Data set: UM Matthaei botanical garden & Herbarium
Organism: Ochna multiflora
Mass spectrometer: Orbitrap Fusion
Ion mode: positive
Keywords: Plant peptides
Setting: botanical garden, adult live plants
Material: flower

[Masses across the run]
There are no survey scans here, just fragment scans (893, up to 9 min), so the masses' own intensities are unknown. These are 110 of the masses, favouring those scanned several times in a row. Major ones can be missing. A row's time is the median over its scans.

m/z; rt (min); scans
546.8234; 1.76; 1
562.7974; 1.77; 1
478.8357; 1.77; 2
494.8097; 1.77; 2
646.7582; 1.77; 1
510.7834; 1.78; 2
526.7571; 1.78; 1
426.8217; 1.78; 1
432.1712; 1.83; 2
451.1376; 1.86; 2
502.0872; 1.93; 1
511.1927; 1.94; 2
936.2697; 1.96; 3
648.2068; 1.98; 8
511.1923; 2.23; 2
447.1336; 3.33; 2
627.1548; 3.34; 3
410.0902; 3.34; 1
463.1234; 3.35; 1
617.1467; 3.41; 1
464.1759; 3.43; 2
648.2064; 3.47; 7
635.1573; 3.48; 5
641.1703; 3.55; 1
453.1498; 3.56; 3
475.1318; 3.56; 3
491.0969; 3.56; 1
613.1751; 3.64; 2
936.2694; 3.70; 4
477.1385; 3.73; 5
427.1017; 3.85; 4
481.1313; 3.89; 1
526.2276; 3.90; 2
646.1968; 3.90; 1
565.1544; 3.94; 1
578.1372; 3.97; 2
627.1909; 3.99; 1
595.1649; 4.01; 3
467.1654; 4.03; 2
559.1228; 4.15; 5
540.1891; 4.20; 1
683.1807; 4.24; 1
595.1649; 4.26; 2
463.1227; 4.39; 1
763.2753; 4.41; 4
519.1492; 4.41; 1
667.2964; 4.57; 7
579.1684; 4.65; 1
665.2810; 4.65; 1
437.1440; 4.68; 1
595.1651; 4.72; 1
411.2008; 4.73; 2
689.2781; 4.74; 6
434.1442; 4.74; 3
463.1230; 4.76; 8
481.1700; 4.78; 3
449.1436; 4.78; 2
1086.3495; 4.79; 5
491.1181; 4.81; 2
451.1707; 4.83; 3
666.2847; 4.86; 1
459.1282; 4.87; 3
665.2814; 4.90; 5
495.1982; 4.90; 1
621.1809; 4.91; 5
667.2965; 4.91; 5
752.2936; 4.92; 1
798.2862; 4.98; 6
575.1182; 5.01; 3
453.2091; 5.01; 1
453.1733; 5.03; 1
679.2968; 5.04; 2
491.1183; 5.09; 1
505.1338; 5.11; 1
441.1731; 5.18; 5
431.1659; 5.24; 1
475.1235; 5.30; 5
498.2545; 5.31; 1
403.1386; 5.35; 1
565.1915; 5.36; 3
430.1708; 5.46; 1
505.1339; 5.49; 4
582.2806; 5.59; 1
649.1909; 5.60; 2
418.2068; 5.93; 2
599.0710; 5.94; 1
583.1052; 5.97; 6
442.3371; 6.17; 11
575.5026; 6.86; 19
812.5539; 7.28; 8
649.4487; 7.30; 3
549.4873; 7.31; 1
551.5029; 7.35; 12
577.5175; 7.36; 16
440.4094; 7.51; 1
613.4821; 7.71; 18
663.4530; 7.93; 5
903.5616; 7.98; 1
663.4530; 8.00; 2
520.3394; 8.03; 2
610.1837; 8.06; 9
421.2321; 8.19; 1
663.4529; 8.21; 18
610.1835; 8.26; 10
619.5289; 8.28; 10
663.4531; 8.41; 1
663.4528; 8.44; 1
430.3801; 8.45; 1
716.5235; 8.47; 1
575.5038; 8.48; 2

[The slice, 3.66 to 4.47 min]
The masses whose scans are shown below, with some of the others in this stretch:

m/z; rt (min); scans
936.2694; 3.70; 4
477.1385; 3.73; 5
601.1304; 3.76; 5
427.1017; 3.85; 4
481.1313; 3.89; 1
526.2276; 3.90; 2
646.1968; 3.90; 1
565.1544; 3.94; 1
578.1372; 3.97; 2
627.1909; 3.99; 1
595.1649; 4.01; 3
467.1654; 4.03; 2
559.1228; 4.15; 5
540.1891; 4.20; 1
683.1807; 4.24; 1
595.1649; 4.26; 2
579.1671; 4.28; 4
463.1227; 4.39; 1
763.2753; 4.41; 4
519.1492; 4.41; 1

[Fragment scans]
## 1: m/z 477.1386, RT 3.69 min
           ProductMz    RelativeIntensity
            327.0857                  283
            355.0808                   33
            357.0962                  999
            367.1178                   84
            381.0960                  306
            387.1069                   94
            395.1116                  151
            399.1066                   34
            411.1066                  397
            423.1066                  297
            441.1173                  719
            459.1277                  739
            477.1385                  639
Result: [M+H]+ of C23H24O11; a weak lead is Orientin 7,3'-dimethyl ether, COc1cc(-c2cc(=O)c3c(O)cc(OC)c(C4OC(CO)C(O)C(O)C4O)c3o2)ccc1O or something close to it.
Peak assignments: 327.0857 = C18H15O6+; 357.0962 = C19H17O7+; 367.1178 = C21H19O6+; 381.0960 = C21H17O7+; 387.1069 = C20H19O8+; 395.1116 = C22H19O7+; 411.1066 = C22H19O8+; 423.1066 = C23H19O8+; 441.1173 = C23H21O9+; 459.1277 = C23H23O10+; 477.1385 = C23H25O11+ precursor

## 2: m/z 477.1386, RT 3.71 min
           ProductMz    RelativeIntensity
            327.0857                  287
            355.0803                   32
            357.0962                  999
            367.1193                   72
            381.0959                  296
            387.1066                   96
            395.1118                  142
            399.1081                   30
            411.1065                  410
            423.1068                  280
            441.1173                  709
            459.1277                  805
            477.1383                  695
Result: [M+H]+ of C23H24O11; a weak lead is Orientin 7,3'-dimethyl ether, COc1cc(-c2cc(=O)c3c(O)cc(OC)c(C4OC(CO)C(O)C(O)C4O)c3o2)ccc1O or something close to it.
Peak assignments: 327.0857 = C18H15O6+; 357.0962 = C19H17O7+; 367.1193 = C21H19O6+; 381.0959 = C21H17O7+; 387.1066 = C20H19O8+; 395.1118 = C22H19O7+; 411.1065 = C22H19O8+; 423.1068 = C23H19O8+; 441.1173 = C23H21O9+; 459.1277 = C23H23O10+; 477.1383 = C23H25O11+ precursor

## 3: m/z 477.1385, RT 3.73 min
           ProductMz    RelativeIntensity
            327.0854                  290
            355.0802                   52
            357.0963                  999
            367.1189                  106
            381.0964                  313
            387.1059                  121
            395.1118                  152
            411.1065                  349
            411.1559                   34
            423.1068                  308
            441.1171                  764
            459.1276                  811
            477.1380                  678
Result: [M+H]+ of C23H24O11; a weak lead is Orientin 7,3'-dimethyl ether, COc1cc(-c2cc(=O)c3c(O)cc(OC)c(C4OC(CO)C(O)C(O)C4O)c3o2)ccc1O or something close to it.
Peak assignments: 327.0854 = C18H15O6+; 355.0802 = C19H15O7+; 357.0963 = C19H17O7+; 367.1189 = C21H19O6+; 381.0964 = C21H17O7+; 387.1059 = C20H19O8+; 395.1118 = C22H19O7+; 411.1065 = C22H19O8+; 423.1068 = C23H19O8+; 441.1171 = C23H21O9+; 459.1276 = C23H23O10+; 477.1380 = C23H25O11+ precursor

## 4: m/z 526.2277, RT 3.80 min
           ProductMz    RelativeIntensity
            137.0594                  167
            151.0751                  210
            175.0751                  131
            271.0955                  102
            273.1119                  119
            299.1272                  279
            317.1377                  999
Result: [M+NH4]+ of C25H32O11; a weak lead is 4,7'-Epoxy-3'-methoxy-4',5,9,9'-lignanetetrol 9'-glucoside, COc1cc(C2Oc3c(O)cc(CCCO)cc3C2COC2OC(CO)C(O)C(O)C2O)ccc1O or something close to it.
Structure candidates for C25H32O11 [M+NH4]+, most likely first: 4,7'-Epoxy-3'-methoxy-4',5,9,9'-lignanetetrol 9'-glucoside, COc1cc(C2Oc3c(O)cc(CCCO)cc3C2COC2OC(CO)C(O)C(O)C2O)ccc1O 0.28; Massonianoside D, COc1cc(C2Oc3c(O)cc(CCCO)cc3C2CO)ccc1OC1OC(CO)C(O)C(O)C1O 0.04; something else 0.68
Peak assignments: 137.0594 = C8H9O2+; 151.0751 = C9H11O2+; 175.0751 = C11H11O2+; 271.0955 = C16H15O4+; 273.1119 = C16H17O4+; 299.1272 = C18H19O4+; 317.1377 = C18H21O5+

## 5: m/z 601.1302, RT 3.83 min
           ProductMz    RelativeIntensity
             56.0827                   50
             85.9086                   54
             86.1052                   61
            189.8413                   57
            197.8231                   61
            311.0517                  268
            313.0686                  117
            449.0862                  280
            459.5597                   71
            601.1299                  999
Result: Composition C30H26NaO12+; not identified further. A better scan would help confirm this.
Peak assignments: 311.0517 = C15H12NaO6+; 313.0686 = C15H14NaO6+; 601.1299 = C30H26NaO12+ precursor

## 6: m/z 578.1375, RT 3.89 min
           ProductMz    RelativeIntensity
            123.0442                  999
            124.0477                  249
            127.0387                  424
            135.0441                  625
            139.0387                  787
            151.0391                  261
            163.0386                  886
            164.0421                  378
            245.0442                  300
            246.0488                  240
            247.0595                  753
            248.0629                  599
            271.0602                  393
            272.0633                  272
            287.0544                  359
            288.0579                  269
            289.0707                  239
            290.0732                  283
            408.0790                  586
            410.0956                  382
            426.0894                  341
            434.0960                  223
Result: Small ions: 123.0442 C7H7O2+. No formula scored well. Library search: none.

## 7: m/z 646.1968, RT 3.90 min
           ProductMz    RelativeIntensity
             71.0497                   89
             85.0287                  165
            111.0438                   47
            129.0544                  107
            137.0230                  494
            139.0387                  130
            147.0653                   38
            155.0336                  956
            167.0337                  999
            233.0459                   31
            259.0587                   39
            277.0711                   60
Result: C27H36NO17+; most likely C27H32O17 as [M+NH4]+. No structure assigned.
Peak assignments: 71.0497 = C4H7O+; 85.0287 = C4H5O2+; 111.0438 = C6H7O2+; 129.0544 = C6H9O3+; 137.0230 = C7H5O3+; 139.0387 = C7H7O3+; 155.0336 = C7H7O4+; 167.0337 = C8H7O4+; 277.0711 = C14H13O6+

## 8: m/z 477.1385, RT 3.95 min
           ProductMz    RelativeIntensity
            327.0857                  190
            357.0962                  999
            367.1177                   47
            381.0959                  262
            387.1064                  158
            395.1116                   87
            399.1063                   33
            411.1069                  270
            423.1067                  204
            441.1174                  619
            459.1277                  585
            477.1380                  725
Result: [M+H]+ of C23H24O11; a weak lead is Orientin 7,3'-dimethyl ether, COc1cc(-c2cc(=O)c3c(O)cc(OC)c(C4OC(CO)C(O)C(O)C4O)c3o2)ccc1O or something close to it.
Peak assignments: 327.0857 = C18H15O6+; 357.0962 = C19H17O7+; 367.1177 = C21H19O6+; 381.0959 = C21H17O7+; 387.1064 = C20H19O8+; 395.1116 = C22H19O7+; 411.1069 = C22H19O8+; 423.1067 = C23H19O8+; 441.1174 = C23H21O9+; 459.1277 = C23H23O10+; 477.1380 = C23H25O11+ precursor

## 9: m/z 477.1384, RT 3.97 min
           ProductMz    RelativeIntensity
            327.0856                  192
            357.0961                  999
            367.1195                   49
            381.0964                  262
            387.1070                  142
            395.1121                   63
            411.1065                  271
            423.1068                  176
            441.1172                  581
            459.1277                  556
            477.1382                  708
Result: [M+H]+ of C23H24O11; a weak lead is Orientin 7,3'-dimethyl ether, COc1cc(-c2cc(=O)c3c(O)cc(OC)c(C4OC(CO)C(O)C(O)C4O)c3o2)ccc1O or something close to it.
Peak assignments: 327.0856 = C18H15O6+; 357.0961 = C19H17O7+; 367.1195 = C21H19O6+; 381.0964 = C21H17O7+; 387.1070 = C20H19O8+; 395.1121 = C22H19O7+; 411.1065 = C22H19O8+; 423.1068 = C23H19O8+; 441.1172 = C23H21O9+; 459.1277 = C23H23O10+; 477.1382 = C23H25O11+ precursor

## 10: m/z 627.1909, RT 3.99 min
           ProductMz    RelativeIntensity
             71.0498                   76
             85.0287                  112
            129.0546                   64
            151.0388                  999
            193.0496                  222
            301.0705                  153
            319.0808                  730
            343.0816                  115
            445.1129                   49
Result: C28H35O16+; most likely C28H34O16 as [M+H]+. No structure assigned. Likely class: Flavonoids.
Peak assignments: 71.0498 = C4H7O+; 85.0287 = C4H5O2+; 129.0546 = C6H9O3+; 151.0388 = C8H7O3+; 193.0496 = C10H9O4+; 301.0705 = C16H13O6+; 319.0808 = C16H15O7+; 343.0816 = C18H15O7+; 445.1129 = C22H21O10+

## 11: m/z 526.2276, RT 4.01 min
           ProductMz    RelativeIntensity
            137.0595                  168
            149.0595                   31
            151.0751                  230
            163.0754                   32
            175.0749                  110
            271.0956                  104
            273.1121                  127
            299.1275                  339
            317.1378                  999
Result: [M+NH4]+ of C25H32O11; a weak lead is 4,7'-Epoxy-3'-methoxy-4',5,9,9'-lignanetetrol 9'-glucoside, COc1cc(C2Oc3c(O)cc(CCCO)cc3C2COC2OC(CO)C(O)C(O)C2O)ccc1O or something close to it.
Structure candidates for C25H32O11 [M+NH4]+, most likely first: 4,7'-Epoxy-3'-methoxy-4',5,9,9'-lignanetetrol 9'-glucoside, COc1cc(C2Oc3c(O)cc(CCCO)cc3C2COC2OC(CO)C(O)C(O)C2O)ccc1O 0.28; Massonianoside D, COc1cc(C2Oc3c(O)cc(CCCO)cc3C2CO)ccc1OC1OC(CO)C(O)C(O)C1O 0.04; something else 0.68
Peak assignments: 137.0595 = C8H9O2+; 151.0751 = C9H11O2+; 175.0749 = C11H11O2+; 271.0956 = C16H15O4+; 273.1121 = C16H17O4+; 299.1275 = C18H19O4+; 317.1378 = C18H21O5+

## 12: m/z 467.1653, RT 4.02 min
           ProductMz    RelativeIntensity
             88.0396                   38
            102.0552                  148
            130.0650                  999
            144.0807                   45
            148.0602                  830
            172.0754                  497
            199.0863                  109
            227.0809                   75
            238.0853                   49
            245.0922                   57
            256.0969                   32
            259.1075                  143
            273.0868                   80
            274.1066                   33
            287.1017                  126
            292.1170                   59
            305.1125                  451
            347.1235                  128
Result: [M+H]+ of C21H26N2O10; a weak lead is COC(=O)CC(NC(=O)Cc1cn(C2OC(CO)C(O)C(O)C2O)c2ccccc12)C(=O)O or something close to it.
Structure candidates for C21H26N2O10 [M+H]+, most likely first: COC(=O)CC(NC(=O)Cc1cn(C2OC(CO)C(O)C(O)C2O)c2ccccc12)C(=O)O 0.14; COC(=O)C(CC(=O)O)NC(=O)Cc1cn(C2OC(CO)C(O)C(O)C2O)c2ccccc12 0.05; something else 0.81
Peak assignments: 102.0552 = C4H8NO2+; 130.0650 = C9H8N+; 144.0807 = C10H10N+; 148.0602 = C5H10NO4+; 172.0754 = C11H10NO+; 199.0863 = C12H11N2O+; 227.0809 = C13H11N2O2+; 238.0853 = C15H12NO2+; 245.0922 = C13H13N2O3+; 259.1075 = C14H15N2O3+; 273.0868 = C14H13N2O4+; 287.1017 = C15H15N2O4+; 292.1170 = C15H18NO5+; 305.1125 = C15H17N2O5+; 347.1235 = C17H19N2O6+

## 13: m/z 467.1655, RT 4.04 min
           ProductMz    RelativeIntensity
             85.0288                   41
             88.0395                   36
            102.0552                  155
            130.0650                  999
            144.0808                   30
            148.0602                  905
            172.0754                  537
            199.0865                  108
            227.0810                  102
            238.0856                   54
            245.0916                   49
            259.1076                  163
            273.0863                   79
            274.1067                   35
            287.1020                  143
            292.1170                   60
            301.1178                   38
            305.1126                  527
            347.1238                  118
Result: [M+H]+ of C21H26N2O10; a weak lead is COC(=O)CC(NC(=O)Cc1cn(C2OC(CO)C(O)C(O)C2O)c2ccccc12)C(=O)O or something close to it. Likely class: Nucleoside and nucleotide analogues.
Structure candidates for C21H26N2O10 [M+H]+, most likely first: COC(=O)CC(NC(=O)Cc1cn(C2OC(CO)C(O)C(O)C2O)c2ccccc12)C(=O)O 0.14; COC(=O)C(CC(=O)O)NC(=O)Cc1cn(C2OC(CO)C(O)C(O)C2O)c2ccccc12 0.05; something else 0.81
Peak assignments: 85.0288 = C4H5O2+; 102.0552 = C4H8NO2+; 130.0650 = C9H8N+; 148.0602 = C5H10NO4+; 172.0754 = C11H10NO+; 199.0865 = C12H11N2O+; 227.0810 = C13H11N2O2+; 238.0856 = C15H12NO2+; 245.0916 = C13H13N2O3+; 259.1076 = C14H15N2O3+; 273.0863 = C14H13N2O4+; 287.1020 = C15H15N2O4+; 292.1170 = C15H18NO5+; 305.1126 = C15H17N2O5+; 347.1238 = C17H19N2O6+

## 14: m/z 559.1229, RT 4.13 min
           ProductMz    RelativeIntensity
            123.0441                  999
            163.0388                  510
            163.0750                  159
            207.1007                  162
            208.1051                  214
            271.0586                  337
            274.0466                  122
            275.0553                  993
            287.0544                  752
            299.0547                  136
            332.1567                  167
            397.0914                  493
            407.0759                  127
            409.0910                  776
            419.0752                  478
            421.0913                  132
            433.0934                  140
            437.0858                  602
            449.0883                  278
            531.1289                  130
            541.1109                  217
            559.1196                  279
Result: Composition C30H23O11+; not identified further.
Structure candidates for C30H22O11 [M+H]+, most likely first: OC1=Cc2c(O)cc3c(c2OC1c1ccc(O)c(O)c1)C1(CO3)c2c(O)cc(O)cc2OC1c1ccc(O)c(O)c1 0.08; O=C1Cc2c(O)cc3c(c2OC1c1ccc(O)c(O)c1)C1c2c(O)cc(O)cc2OC(c2ccc(O)cc2)(O3)C1O (in silico) 0.04; something else 0.88
Peak assignments: 123.0441 = C7H7O2+; 163.0388 = C9H7O3+; 163.0750 = C10H11O2+; 274.0466 = C14H10O6+•; 275.0553 = C14H11O6+; 287.0544 = C15H11O6+; 299.0547 = C16H11O6+; 332.1567 = C26H20+•; 397.0914 = C21H17O8+; 407.0759 = C22H15O8+; 409.0910 = C22H17O8+; 419.0752 = C23H15O8+; 421.0913 = C23H17O8+; 433.0934 = C24H17O8+; 437.0858 = C23H17O9+; 449.0883 = C24H17O9+; 531.1289 = C29H23O10+; 541.1109 = C30H21O10+; 559.1196 = C30H23O11+ precursor

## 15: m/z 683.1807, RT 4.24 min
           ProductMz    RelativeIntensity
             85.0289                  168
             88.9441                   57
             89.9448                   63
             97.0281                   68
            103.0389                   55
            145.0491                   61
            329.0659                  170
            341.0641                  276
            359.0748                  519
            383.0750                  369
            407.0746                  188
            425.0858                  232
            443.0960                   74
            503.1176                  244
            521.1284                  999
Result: Ion formula probably C30H35O18+.
Peak assignments: 85.0289 = C4H5O2+; 97.0281 = C5H5O2+; 103.0389 = C4H7O3+; 145.0491 = C6H9O4+; 329.0659 = C17H13O7+; 341.0641 = C18H13O7+; 359.0748 = C18H15O8+; 383.0750 = C20H15O8+; 425.0858 = C22H17O9+; 443.0960 = C22H19O10+; 503.1176 = C24H23O12+; 521.1284 = C24H25O13+

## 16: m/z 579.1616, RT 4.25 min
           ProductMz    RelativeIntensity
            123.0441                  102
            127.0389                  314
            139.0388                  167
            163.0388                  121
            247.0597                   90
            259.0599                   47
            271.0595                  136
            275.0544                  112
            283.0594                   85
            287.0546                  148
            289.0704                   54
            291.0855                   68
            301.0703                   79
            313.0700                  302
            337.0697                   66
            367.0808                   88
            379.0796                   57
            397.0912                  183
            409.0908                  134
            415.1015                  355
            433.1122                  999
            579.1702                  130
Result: Small ions: 123.0441 C7H7O2+. Ranked ion formulas (unconfirmed): C27H32O12P+ 0.19. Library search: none.

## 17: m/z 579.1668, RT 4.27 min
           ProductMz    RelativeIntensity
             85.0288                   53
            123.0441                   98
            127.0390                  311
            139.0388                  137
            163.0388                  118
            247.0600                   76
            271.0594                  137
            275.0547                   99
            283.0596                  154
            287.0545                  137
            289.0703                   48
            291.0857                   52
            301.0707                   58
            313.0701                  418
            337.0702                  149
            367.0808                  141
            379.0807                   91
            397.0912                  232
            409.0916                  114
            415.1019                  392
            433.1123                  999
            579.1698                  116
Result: Ion formula probably C25H32NaO14+. A better scan would help confirm this.
Peak assignments: 85.0288 = C4H5O2+; 123.0441 = C7H7O2+; 127.0390 = C6H7O3+; 139.0388 = C7H7O3+; 163.0388 = C9H7O3+; 247.0600 = C13H11O5+; 271.0594 = C15H11O5+; 275.0547 = C14H11O6+; 283.0596 = C16H11O5+; 287.0545 = C15H11O6+; 289.0703 = C15H13O6+; 301.0707 = C16H13O6+; 337.0702 = C17H14NaO6+; 367.0808 = C18H16NaO7+; 397.0912 = C19H18NaO8+; 409.0916 = C22H17O8+; 415.1019 = C19H20NaO9+; 579.1698 = C25H32NaO14+ precursor

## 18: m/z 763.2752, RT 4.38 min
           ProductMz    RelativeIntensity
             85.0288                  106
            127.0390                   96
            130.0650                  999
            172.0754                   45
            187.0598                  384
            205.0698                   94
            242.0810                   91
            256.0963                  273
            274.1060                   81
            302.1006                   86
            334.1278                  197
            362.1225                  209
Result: Small ions: 130.0650 C9H8N+, 85.0288 C4H5O2+. No formula scored well. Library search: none.

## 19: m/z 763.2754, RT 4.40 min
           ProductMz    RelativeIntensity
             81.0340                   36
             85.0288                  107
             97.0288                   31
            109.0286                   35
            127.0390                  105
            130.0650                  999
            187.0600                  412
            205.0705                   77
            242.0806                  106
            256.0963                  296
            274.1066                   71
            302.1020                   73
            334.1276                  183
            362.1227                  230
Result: Small ions: 130.0650 C9H8N+, 85.0288 C4H5O2+. No formula scored well. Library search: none.

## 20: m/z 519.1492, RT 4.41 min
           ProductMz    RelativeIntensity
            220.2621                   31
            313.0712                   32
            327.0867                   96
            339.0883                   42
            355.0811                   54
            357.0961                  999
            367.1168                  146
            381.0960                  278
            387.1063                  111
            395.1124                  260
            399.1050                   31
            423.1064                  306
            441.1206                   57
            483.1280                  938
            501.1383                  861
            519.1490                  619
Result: C25H27O12+; most likely C25H26O12 as [M+H]+. No structure assigned.
Peak assignments: 327.0867 = C18H15O6+; 339.0883 = C19H15O6+; 355.0811 = C19H15O7+; 357.0961 = C19H17O7+; 367.1168 = C21H19O6+; 381.0960 = C21H17O7+; 387.1063 = C20H19O8+; 395.1124 = C22H19O7+; 423.1064 = C23H19O8+; 441.1206 = C23H21O9+; 483.1280 = C25H23O10+; 501.1383 = C25H25O11+; 519.1490 = C25H27O12+ precursor

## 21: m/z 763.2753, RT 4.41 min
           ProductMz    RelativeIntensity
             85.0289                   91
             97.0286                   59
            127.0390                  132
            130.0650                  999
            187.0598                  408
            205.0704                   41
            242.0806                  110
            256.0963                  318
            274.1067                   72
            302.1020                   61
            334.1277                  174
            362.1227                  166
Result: Small ions: 130.0650 C9H8N+, 97.0286 C5H5O2+, 85.0289 C4H5O2+. No formula scored well. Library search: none.

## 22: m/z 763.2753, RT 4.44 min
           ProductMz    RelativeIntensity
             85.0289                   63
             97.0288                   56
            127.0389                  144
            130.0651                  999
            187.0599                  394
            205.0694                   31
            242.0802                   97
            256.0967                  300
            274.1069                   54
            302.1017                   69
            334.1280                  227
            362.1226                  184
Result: Small ions: 130.0651 C9H8N+, 97.0288 C5H5O2+, 85.0289 C4H5O2+. No formula scored well. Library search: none.

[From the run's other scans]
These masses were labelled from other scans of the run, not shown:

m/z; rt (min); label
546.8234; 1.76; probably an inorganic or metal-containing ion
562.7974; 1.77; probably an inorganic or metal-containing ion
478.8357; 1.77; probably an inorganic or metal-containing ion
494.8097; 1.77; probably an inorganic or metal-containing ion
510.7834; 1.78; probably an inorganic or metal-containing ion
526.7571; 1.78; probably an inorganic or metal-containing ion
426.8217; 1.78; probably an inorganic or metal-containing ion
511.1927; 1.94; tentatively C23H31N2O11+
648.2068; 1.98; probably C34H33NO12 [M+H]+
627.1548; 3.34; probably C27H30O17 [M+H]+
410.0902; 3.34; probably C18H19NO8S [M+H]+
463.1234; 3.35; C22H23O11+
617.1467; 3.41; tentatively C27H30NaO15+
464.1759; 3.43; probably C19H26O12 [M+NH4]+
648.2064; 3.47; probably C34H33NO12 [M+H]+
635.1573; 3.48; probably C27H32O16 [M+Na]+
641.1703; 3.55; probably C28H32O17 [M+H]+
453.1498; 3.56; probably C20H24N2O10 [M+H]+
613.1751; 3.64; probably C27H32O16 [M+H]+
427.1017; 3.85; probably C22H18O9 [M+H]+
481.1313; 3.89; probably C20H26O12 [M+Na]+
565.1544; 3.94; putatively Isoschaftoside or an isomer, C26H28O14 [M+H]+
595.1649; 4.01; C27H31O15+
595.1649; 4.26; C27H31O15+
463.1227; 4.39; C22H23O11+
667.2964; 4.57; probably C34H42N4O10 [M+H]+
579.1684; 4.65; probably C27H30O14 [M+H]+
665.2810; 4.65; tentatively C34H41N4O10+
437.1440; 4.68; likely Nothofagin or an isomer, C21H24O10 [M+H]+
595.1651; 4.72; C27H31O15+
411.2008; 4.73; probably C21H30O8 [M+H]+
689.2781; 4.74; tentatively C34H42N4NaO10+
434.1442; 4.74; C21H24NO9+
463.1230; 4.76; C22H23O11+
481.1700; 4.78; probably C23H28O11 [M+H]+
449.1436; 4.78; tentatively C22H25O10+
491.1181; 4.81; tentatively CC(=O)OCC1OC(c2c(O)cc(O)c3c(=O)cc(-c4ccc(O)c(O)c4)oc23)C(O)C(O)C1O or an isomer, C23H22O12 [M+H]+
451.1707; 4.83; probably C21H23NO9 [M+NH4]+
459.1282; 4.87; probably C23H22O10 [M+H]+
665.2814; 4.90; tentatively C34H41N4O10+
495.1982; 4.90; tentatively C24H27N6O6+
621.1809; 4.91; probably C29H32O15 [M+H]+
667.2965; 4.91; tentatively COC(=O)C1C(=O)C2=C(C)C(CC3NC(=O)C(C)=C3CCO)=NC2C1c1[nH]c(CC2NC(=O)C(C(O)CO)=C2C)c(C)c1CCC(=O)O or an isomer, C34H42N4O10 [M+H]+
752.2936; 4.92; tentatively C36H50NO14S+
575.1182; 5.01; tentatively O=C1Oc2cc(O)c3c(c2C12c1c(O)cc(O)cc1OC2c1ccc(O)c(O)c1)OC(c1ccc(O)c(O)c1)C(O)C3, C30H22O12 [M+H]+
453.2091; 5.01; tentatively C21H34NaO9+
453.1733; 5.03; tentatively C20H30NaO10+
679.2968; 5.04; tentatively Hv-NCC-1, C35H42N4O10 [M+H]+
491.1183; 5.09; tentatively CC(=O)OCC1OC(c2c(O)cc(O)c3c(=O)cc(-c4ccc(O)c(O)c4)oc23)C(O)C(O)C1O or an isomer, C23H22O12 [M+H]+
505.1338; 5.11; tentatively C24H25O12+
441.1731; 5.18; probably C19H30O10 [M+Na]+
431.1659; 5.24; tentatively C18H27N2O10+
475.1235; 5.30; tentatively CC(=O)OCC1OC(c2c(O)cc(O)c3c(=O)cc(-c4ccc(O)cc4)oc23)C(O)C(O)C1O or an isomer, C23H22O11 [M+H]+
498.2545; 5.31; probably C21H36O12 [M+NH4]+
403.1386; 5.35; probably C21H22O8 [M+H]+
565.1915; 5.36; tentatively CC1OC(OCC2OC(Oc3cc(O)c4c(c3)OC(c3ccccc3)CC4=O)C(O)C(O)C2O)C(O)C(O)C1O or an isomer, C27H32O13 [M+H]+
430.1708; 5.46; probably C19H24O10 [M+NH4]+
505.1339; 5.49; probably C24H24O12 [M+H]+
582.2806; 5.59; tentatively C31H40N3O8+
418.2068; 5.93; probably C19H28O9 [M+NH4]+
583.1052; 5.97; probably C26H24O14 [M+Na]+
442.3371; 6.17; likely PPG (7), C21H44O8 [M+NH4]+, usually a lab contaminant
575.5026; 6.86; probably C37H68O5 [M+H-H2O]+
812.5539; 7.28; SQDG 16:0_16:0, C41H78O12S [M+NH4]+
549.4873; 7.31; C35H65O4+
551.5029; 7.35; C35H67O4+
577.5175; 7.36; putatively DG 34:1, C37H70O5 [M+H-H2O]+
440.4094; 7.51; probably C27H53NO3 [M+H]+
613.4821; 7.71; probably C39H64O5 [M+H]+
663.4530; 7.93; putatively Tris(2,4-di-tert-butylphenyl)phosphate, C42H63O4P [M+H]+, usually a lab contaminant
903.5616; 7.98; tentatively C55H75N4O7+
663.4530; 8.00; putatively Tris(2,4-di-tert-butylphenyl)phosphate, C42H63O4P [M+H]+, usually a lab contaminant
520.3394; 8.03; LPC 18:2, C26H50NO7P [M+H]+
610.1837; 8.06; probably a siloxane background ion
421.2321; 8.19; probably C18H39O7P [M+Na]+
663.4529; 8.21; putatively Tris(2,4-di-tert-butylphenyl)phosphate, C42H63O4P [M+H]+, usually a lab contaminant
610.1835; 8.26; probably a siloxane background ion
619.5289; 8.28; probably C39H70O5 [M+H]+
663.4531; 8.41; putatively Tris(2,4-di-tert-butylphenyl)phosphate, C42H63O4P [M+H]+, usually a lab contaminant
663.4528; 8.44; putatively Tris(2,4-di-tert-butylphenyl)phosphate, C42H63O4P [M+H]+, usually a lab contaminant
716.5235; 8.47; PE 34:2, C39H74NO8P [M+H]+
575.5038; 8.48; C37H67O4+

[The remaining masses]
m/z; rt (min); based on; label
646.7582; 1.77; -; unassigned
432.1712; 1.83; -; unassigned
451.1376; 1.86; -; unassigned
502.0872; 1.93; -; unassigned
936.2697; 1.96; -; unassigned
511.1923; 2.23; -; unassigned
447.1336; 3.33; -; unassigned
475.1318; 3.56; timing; probably [M+Na]+ of the molecule that gives 453.1498 (C20H24N2O10)
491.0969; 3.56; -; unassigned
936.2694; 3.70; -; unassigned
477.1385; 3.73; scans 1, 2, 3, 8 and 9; tentatively Orientin 7,3'-dimethyl ether or an isomer, C23H24O11 [M+H]+
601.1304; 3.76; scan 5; probably C30H26NaO12+
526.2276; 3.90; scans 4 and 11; tentatively 4,7'-Epoxy-3'-methoxy-4',5,9,9'-lignanetetrol 9'-glucoside or an isomer, C25H32O11 [M+NH4]+
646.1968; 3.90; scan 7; probably C27H32O17 [M+NH4]+
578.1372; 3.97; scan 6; unassigned
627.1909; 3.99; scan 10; probably C28H34O16 [M+H]+
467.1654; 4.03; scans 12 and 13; tentatively COC(=O)CC(NC(=O)Cc1cn(C2OC(CO)C(O)C(O)C2O)c2ccccc12)C(=O)O or an isomer, C21H26N2O10 [M+H]+
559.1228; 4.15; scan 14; C30H23O11+
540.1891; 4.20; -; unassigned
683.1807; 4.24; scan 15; tentatively C30H35O18+
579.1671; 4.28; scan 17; tentatively C25H32NaO14+
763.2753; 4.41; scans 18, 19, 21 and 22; unassigned
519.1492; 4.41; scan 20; probably C25H26O12 [M+H]+
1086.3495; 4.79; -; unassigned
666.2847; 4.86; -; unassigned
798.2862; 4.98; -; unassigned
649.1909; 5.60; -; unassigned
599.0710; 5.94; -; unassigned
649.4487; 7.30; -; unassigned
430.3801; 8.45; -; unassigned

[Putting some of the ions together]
- At 3.56 min, 2 masses probably come from one molecule, C20H24N2O10: 453.1498 [M+H]+ and 475.1318 [M+Na]+.